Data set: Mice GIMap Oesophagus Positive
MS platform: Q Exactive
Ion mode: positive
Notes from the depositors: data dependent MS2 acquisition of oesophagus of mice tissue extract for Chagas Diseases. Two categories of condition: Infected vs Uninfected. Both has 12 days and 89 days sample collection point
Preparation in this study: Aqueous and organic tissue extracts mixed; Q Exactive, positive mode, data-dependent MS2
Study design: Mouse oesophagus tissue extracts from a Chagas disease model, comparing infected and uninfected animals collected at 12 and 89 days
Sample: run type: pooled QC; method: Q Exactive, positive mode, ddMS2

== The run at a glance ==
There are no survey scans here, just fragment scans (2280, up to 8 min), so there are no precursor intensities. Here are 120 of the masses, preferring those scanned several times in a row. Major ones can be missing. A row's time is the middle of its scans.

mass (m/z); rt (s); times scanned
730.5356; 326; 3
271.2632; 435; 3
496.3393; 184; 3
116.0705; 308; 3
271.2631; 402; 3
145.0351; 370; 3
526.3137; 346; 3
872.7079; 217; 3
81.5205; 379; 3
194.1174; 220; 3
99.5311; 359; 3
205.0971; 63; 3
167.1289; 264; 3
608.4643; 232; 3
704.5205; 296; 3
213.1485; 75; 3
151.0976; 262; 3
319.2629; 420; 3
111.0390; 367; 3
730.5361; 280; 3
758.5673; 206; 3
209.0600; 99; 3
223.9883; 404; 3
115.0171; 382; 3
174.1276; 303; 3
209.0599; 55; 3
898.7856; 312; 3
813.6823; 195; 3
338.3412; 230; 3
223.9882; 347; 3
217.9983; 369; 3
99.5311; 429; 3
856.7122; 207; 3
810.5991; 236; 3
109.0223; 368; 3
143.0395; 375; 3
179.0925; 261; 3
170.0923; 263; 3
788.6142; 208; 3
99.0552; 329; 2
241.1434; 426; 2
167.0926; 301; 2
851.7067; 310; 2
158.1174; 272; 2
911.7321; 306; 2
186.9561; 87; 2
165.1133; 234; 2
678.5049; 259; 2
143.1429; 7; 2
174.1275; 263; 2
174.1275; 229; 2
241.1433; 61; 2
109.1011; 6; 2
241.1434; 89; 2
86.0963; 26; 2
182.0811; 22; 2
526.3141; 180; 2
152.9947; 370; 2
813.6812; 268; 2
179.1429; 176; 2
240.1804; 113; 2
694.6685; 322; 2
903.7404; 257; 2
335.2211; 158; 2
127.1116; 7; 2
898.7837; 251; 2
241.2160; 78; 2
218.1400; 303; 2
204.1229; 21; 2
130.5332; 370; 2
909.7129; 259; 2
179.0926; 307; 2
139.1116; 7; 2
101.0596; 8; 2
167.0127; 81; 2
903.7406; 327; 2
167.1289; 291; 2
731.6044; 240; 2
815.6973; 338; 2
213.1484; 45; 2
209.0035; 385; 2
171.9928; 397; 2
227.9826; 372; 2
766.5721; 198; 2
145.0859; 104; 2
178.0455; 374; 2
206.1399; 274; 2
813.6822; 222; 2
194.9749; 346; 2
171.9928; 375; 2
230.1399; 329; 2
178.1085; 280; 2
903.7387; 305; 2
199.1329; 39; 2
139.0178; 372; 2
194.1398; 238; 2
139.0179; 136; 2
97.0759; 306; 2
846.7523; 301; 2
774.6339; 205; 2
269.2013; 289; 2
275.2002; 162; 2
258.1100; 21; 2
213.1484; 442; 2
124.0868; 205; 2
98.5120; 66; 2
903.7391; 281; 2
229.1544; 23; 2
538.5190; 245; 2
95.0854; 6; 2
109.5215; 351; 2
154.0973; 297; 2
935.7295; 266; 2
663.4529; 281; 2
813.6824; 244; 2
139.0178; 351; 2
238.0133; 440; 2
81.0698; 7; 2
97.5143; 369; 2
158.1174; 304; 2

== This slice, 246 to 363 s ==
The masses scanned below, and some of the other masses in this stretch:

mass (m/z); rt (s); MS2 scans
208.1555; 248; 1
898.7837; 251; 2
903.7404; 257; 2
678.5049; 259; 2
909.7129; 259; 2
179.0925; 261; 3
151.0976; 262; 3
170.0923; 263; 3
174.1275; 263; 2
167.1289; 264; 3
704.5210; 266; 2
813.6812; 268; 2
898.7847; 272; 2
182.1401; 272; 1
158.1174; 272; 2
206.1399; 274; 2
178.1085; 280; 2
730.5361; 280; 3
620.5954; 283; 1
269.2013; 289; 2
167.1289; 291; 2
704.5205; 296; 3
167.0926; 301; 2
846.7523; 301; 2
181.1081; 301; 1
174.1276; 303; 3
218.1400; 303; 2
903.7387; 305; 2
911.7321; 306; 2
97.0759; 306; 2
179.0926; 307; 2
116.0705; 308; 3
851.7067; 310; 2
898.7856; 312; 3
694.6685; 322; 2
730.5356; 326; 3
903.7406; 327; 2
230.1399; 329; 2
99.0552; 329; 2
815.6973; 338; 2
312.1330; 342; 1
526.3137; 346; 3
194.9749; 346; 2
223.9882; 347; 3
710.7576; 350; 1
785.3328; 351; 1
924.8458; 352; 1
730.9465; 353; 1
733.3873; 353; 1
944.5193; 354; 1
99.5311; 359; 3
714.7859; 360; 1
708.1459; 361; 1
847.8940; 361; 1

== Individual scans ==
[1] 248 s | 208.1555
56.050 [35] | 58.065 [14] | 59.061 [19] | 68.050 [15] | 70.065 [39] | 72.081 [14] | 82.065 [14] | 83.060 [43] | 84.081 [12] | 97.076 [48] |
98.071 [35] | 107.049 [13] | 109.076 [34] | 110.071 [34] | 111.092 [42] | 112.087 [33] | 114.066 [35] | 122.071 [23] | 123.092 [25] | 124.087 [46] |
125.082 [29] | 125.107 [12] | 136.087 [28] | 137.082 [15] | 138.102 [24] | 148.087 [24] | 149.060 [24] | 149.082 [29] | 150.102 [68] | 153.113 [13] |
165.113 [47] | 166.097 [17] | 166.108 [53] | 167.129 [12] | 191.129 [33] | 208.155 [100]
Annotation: The ion is C10H18N5+. (p = 0.93)

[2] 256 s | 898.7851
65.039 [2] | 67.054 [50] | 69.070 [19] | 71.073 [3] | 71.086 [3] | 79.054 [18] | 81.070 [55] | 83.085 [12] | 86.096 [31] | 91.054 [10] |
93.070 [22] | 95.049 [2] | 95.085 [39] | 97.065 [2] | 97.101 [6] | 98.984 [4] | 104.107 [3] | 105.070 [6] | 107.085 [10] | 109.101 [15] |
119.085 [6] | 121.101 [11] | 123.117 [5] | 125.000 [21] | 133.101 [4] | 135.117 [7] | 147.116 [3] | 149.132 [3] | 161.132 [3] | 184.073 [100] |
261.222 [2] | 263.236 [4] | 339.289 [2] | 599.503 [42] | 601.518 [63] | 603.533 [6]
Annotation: Precursor ion composition C57H104NO6+; no structure assigned.

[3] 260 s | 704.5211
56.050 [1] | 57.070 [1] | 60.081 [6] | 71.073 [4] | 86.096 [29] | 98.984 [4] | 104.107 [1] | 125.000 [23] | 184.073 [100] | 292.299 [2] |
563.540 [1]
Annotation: [M+H]+ of PC 30:1, C38H74NO8P (rule-based lipid annotation).

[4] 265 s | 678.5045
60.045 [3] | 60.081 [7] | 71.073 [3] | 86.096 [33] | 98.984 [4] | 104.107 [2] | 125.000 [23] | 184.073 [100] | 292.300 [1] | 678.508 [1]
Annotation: Fragments are those of a phosphatidylcholine. Mass fits PC 28:0, C36H72NO8P, as [M+H]+. Only the total of carbons and double bonds is known.

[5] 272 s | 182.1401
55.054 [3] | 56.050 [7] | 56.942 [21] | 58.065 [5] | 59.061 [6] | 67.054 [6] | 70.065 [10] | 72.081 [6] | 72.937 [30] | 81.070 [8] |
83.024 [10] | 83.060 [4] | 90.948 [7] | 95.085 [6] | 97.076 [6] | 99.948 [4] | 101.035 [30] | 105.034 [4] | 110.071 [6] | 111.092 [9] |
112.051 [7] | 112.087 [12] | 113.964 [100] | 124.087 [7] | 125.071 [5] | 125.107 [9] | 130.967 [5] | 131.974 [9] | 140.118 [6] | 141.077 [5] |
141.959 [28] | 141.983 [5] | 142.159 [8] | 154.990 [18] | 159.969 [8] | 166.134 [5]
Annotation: Fragments with one fitting formula: 125.107 C7H13N2+, 124.087 C6H10N3+, 112.087 C5H10N3+, 111.092 C6H11N2+, 110.071 C5H8N3+. No formula scored well. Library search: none.

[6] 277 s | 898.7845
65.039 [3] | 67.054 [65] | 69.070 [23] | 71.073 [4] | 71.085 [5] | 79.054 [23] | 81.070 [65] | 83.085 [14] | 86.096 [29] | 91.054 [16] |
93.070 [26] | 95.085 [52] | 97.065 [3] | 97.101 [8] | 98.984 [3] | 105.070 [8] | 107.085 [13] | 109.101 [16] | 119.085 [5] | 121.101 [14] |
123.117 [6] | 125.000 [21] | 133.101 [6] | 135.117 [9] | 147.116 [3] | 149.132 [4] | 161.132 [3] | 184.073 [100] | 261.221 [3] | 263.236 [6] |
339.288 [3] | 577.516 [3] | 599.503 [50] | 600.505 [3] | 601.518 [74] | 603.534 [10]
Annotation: Precursor ion composition C57H104NO6+; no structure assigned.

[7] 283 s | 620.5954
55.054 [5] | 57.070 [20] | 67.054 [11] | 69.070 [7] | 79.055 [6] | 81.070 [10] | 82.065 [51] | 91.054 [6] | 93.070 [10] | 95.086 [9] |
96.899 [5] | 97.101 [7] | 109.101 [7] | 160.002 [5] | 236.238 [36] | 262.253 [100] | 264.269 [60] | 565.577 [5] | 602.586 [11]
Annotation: C40H78NO3+; most likely C40H77NO3 as [M+H]+. No structure assigned. (p = 0.94)

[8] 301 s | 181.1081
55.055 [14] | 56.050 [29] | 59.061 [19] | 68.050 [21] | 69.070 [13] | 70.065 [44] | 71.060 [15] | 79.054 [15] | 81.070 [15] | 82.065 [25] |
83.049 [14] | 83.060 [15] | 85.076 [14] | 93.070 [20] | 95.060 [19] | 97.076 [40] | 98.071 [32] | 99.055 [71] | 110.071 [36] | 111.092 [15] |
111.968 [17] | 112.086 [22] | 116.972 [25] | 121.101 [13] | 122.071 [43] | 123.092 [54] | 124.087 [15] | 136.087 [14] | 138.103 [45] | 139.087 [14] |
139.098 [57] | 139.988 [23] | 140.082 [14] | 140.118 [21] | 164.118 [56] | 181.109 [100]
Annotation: Neutral losses: C2H2O to 139.098, HNCO to 138.103, CH3NO to 136.087. C8H13N4O+; most likely C8H12N4O as [M+H]+. No structure assigned. (p = 0.80)

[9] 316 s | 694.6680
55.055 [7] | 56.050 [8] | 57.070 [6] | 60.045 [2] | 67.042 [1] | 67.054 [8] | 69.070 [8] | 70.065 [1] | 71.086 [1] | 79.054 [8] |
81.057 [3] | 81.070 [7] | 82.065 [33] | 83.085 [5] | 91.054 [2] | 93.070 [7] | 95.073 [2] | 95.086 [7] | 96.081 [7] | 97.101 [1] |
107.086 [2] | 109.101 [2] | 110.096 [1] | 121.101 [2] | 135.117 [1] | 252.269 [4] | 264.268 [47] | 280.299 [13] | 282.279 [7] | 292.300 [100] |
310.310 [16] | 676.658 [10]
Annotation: C44H88NO4+; most likely C44H87NO4 as [M+H]+. No structure assigned. (p = 0.95)

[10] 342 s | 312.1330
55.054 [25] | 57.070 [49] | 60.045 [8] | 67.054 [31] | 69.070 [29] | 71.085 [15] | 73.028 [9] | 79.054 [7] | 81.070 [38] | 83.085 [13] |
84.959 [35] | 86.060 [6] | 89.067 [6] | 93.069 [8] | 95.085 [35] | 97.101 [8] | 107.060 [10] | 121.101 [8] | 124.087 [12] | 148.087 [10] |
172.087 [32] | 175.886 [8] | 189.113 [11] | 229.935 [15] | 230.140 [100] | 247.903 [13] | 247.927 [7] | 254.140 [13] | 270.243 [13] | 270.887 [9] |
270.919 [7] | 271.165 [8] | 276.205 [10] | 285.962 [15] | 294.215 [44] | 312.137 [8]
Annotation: Fragments with one fitting formula: 172.087 C10H10N3+, 95.085 C7H11+, 81.070 C6H9+, 67.054 C5H7+, 57.070 C4H9+. No formula scored well. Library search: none.

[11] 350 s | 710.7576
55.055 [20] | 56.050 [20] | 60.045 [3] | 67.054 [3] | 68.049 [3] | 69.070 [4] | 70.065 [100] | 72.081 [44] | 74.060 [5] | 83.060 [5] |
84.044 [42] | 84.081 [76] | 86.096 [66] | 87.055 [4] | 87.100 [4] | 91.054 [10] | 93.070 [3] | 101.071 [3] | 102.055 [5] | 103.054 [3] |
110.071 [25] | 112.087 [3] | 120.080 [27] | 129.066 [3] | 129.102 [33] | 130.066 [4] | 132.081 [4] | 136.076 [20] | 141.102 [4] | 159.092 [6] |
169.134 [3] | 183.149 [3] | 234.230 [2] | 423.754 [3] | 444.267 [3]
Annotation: Fragments with one fitting formula: 86.096 C5H12N+, 84.081 C5H10N+, 84.044 C4H6NO+, 72.081 C4H10N+, 70.065 C4H8N+. Often a marker: 86.096 (leucine or isoleucine immonium), 84.081 (lysine or pipecolate immonium), 84.044 (glutamate or glutamine fragment); isomers are possible. No formula scored well. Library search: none.

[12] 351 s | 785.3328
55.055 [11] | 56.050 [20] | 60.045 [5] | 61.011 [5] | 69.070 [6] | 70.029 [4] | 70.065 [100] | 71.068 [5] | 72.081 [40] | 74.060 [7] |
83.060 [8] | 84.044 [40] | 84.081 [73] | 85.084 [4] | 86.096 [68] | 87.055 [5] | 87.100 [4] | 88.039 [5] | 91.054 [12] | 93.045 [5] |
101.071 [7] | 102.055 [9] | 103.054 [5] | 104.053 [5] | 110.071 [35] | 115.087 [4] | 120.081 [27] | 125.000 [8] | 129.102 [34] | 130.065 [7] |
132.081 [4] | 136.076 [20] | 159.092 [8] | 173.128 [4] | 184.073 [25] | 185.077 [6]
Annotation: Fragments with one fitting formula: 86.096 C5H12N+, 84.081 C5H10N+, 84.044 C4H6NO+, 72.081 C4H10N+, 70.065 C4H8N+. Often a marker: 84.081 (lysine or pipecolate immonium), 84.044 (glutamate or glutamine fragment), 70.065 (proline immonium); isomers are possible. No formula scored well. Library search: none.

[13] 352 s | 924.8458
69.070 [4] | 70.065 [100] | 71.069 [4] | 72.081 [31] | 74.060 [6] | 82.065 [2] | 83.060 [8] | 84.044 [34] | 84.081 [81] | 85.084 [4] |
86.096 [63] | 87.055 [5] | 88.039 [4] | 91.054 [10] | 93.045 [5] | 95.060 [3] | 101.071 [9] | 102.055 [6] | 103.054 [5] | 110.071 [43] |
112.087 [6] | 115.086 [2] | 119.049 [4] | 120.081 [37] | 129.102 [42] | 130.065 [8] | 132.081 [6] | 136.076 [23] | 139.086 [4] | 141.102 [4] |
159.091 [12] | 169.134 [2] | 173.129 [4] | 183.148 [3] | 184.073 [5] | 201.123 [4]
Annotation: Fragments with one fitting formula: 129.102 C6H13N2O+, 110.071 C5H8N3+, 86.096 C5H12N+, 84.081 C5H10N+, 70.065 C4H8N+. Often a marker: 110.071 (histidine immonium), 84.081 (lysine or pipecolate immonium), 70.065 (proline immonium); isomers are possible. No formula scored well. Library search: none.

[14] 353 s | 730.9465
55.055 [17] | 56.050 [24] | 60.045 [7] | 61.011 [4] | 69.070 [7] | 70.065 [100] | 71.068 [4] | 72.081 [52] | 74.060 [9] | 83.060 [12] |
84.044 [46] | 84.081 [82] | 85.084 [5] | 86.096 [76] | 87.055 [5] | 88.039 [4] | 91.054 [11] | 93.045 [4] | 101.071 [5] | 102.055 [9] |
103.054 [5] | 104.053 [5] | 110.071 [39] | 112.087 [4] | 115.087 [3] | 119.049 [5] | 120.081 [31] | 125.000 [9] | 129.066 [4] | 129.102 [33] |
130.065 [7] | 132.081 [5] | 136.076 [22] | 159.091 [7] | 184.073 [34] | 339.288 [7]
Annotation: Fragments with one fitting formula: 86.096 C5H12N+, 84.081 C5H10N+, 84.044 C4H6NO+, 72.081 C4H10N+, 70.065 C4H8N+. Often a marker: 84.081 (lysine or pipecolate immonium), 84.044 (glutamate or glutamine fragment), 70.065 (proline immonium); isomers are possible. No formula scored well. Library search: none.

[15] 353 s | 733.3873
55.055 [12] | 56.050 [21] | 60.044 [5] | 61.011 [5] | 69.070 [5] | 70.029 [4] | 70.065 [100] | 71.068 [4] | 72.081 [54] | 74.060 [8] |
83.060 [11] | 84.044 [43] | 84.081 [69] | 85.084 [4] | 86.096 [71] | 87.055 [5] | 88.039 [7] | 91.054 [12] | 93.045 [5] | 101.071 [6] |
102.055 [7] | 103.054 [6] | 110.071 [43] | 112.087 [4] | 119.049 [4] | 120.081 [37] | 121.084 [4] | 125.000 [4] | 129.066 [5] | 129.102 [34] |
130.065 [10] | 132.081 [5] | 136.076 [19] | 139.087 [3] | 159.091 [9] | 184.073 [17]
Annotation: Fragments with one fitting formula: 86.096 C5H12N+, 84.081 C5H10N+, 84.044 C4H6NO+, 72.081 C4H10N+, 70.065 C4H8N+. Often a marker: 84.081 (lysine or pipecolate immonium), 84.044 (glutamate or glutamine fragment), 70.065 (proline immonium); isomers are possible. No formula scored well. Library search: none.

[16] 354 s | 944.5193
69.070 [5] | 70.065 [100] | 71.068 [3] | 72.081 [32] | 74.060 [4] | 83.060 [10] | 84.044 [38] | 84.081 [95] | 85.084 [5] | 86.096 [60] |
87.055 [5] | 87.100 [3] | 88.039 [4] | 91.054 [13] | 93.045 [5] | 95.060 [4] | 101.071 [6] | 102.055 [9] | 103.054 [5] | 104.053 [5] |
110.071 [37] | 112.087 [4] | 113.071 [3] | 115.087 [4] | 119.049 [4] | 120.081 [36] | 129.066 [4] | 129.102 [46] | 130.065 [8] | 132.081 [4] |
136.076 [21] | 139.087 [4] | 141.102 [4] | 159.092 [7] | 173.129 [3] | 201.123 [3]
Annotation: Fragments with one fitting formula: 129.102 C6H13N2O+, 86.096 C5H12N+, 84.081 C5H10N+, 84.044 C4H6NO+, 70.065 C4H8N+. Often a marker: 86.096 (leucine or isoleucine immonium), 84.081 (lysine or pipecolate immonium), 84.044 (glutamate or glutamine fragment); isomers are possible. No formula scored well. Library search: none.

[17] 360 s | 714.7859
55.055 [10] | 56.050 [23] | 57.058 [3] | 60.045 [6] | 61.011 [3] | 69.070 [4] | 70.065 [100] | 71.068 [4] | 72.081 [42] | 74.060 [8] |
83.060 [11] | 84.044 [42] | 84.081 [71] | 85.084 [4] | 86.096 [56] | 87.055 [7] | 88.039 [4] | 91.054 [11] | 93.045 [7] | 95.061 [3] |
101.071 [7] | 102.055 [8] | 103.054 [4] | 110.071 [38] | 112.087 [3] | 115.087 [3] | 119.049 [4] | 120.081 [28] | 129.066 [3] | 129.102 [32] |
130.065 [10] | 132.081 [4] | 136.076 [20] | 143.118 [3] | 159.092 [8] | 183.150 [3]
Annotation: Fragments with one fitting formula: 86.096 C5H12N+, 84.081 C5H10N+, 84.044 C4H6NO+, 72.081 C4H10N+, 70.065 C4H8N+. Often a marker: 86.096 (leucine or isoleucine immonium), 84.081 (lysine or pipecolate immonium), 84.044 (glutamate or glutamine fragment); isomers are possible. Formula candidates: C50H100N+, score 0.34. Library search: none.

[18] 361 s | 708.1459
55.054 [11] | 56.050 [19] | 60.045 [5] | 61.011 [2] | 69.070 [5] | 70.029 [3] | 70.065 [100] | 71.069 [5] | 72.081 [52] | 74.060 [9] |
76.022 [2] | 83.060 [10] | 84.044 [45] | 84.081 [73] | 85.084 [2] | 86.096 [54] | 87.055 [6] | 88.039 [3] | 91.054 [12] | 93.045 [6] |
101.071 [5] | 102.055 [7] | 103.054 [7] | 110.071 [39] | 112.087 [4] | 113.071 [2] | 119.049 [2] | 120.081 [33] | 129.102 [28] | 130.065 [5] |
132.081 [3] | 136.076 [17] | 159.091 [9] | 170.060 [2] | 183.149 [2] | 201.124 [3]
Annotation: Fragments with one fitting formula: 86.096 C5H12N+, 84.081 C5H10N+, 84.044 C4H6NO+, 72.081 C4H10N+, 70.065 C4H8N+. Often a marker: 86.096 (leucine or isoleucine immonium), 84.081 (lysine or pipecolate immonium), 84.044 (glutamate or glutamine fragment); isomers are possible. No formula scored well. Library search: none.

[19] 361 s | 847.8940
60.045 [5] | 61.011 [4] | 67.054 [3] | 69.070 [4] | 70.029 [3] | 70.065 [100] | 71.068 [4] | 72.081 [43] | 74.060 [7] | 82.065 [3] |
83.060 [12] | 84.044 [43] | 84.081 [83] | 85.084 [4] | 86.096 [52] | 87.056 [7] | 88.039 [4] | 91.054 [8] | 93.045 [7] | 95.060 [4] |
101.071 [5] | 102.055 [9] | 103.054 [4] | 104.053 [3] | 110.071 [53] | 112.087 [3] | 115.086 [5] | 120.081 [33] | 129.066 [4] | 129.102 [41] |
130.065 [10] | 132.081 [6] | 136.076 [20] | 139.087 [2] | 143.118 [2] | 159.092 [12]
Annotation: Fragments with one fitting formula: 110.071 C5H8N3+, 86.096 C5H12N+, 84.081 C5H10N+, 72.081 C4H10N+, 70.065 C4H8N+. Often a marker: 110.071 (histidine immonium), 84.081 (lysine or pipecolate immonium), 70.065 (proline immonium); isomers are possible. No formula scored well. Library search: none.

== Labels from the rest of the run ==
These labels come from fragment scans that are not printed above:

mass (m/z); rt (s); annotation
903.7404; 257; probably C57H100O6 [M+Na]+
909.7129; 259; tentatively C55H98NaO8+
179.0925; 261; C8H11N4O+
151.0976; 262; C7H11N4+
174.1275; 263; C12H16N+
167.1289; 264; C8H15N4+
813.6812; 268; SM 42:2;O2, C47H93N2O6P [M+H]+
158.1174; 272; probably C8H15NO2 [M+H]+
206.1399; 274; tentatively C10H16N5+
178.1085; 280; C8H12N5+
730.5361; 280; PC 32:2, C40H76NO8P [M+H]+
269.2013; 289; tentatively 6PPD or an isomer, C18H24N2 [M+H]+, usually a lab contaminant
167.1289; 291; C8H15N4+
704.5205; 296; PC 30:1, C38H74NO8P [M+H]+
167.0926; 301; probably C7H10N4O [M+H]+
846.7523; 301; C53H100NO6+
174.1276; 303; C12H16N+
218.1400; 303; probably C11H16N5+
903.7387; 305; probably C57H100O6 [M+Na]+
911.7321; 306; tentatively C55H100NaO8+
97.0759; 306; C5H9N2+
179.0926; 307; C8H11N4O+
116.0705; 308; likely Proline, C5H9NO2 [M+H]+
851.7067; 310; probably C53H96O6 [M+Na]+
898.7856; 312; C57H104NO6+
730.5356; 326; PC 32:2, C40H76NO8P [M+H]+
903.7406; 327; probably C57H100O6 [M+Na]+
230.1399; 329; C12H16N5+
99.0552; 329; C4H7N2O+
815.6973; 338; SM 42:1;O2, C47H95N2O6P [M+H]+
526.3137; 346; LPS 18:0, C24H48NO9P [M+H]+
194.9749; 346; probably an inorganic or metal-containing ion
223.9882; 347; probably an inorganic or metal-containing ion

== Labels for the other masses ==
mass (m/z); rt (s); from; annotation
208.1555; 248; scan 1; C10H18N5+
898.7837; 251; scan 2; C57H104NO6+
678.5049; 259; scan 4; PC 28:0, C36H72NO8P [M+H]+
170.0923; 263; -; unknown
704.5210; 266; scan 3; PC 30:1, C38H74NO8P [M+H]+
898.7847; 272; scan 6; C57H104NO6+
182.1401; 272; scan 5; unknown
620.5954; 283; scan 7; probably C40H77NO3 [M+H]+
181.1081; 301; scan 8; probably C8H12N4O [M+H]+
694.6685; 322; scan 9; probably C44H87NO4 [M+H]+
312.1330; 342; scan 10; unknown
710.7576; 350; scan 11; unknown
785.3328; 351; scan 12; unknown
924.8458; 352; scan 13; unknown
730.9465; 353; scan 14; unknown
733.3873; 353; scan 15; unknown
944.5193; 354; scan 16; unknown
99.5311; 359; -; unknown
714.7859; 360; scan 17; unknown
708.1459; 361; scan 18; unknown
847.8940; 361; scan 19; unknown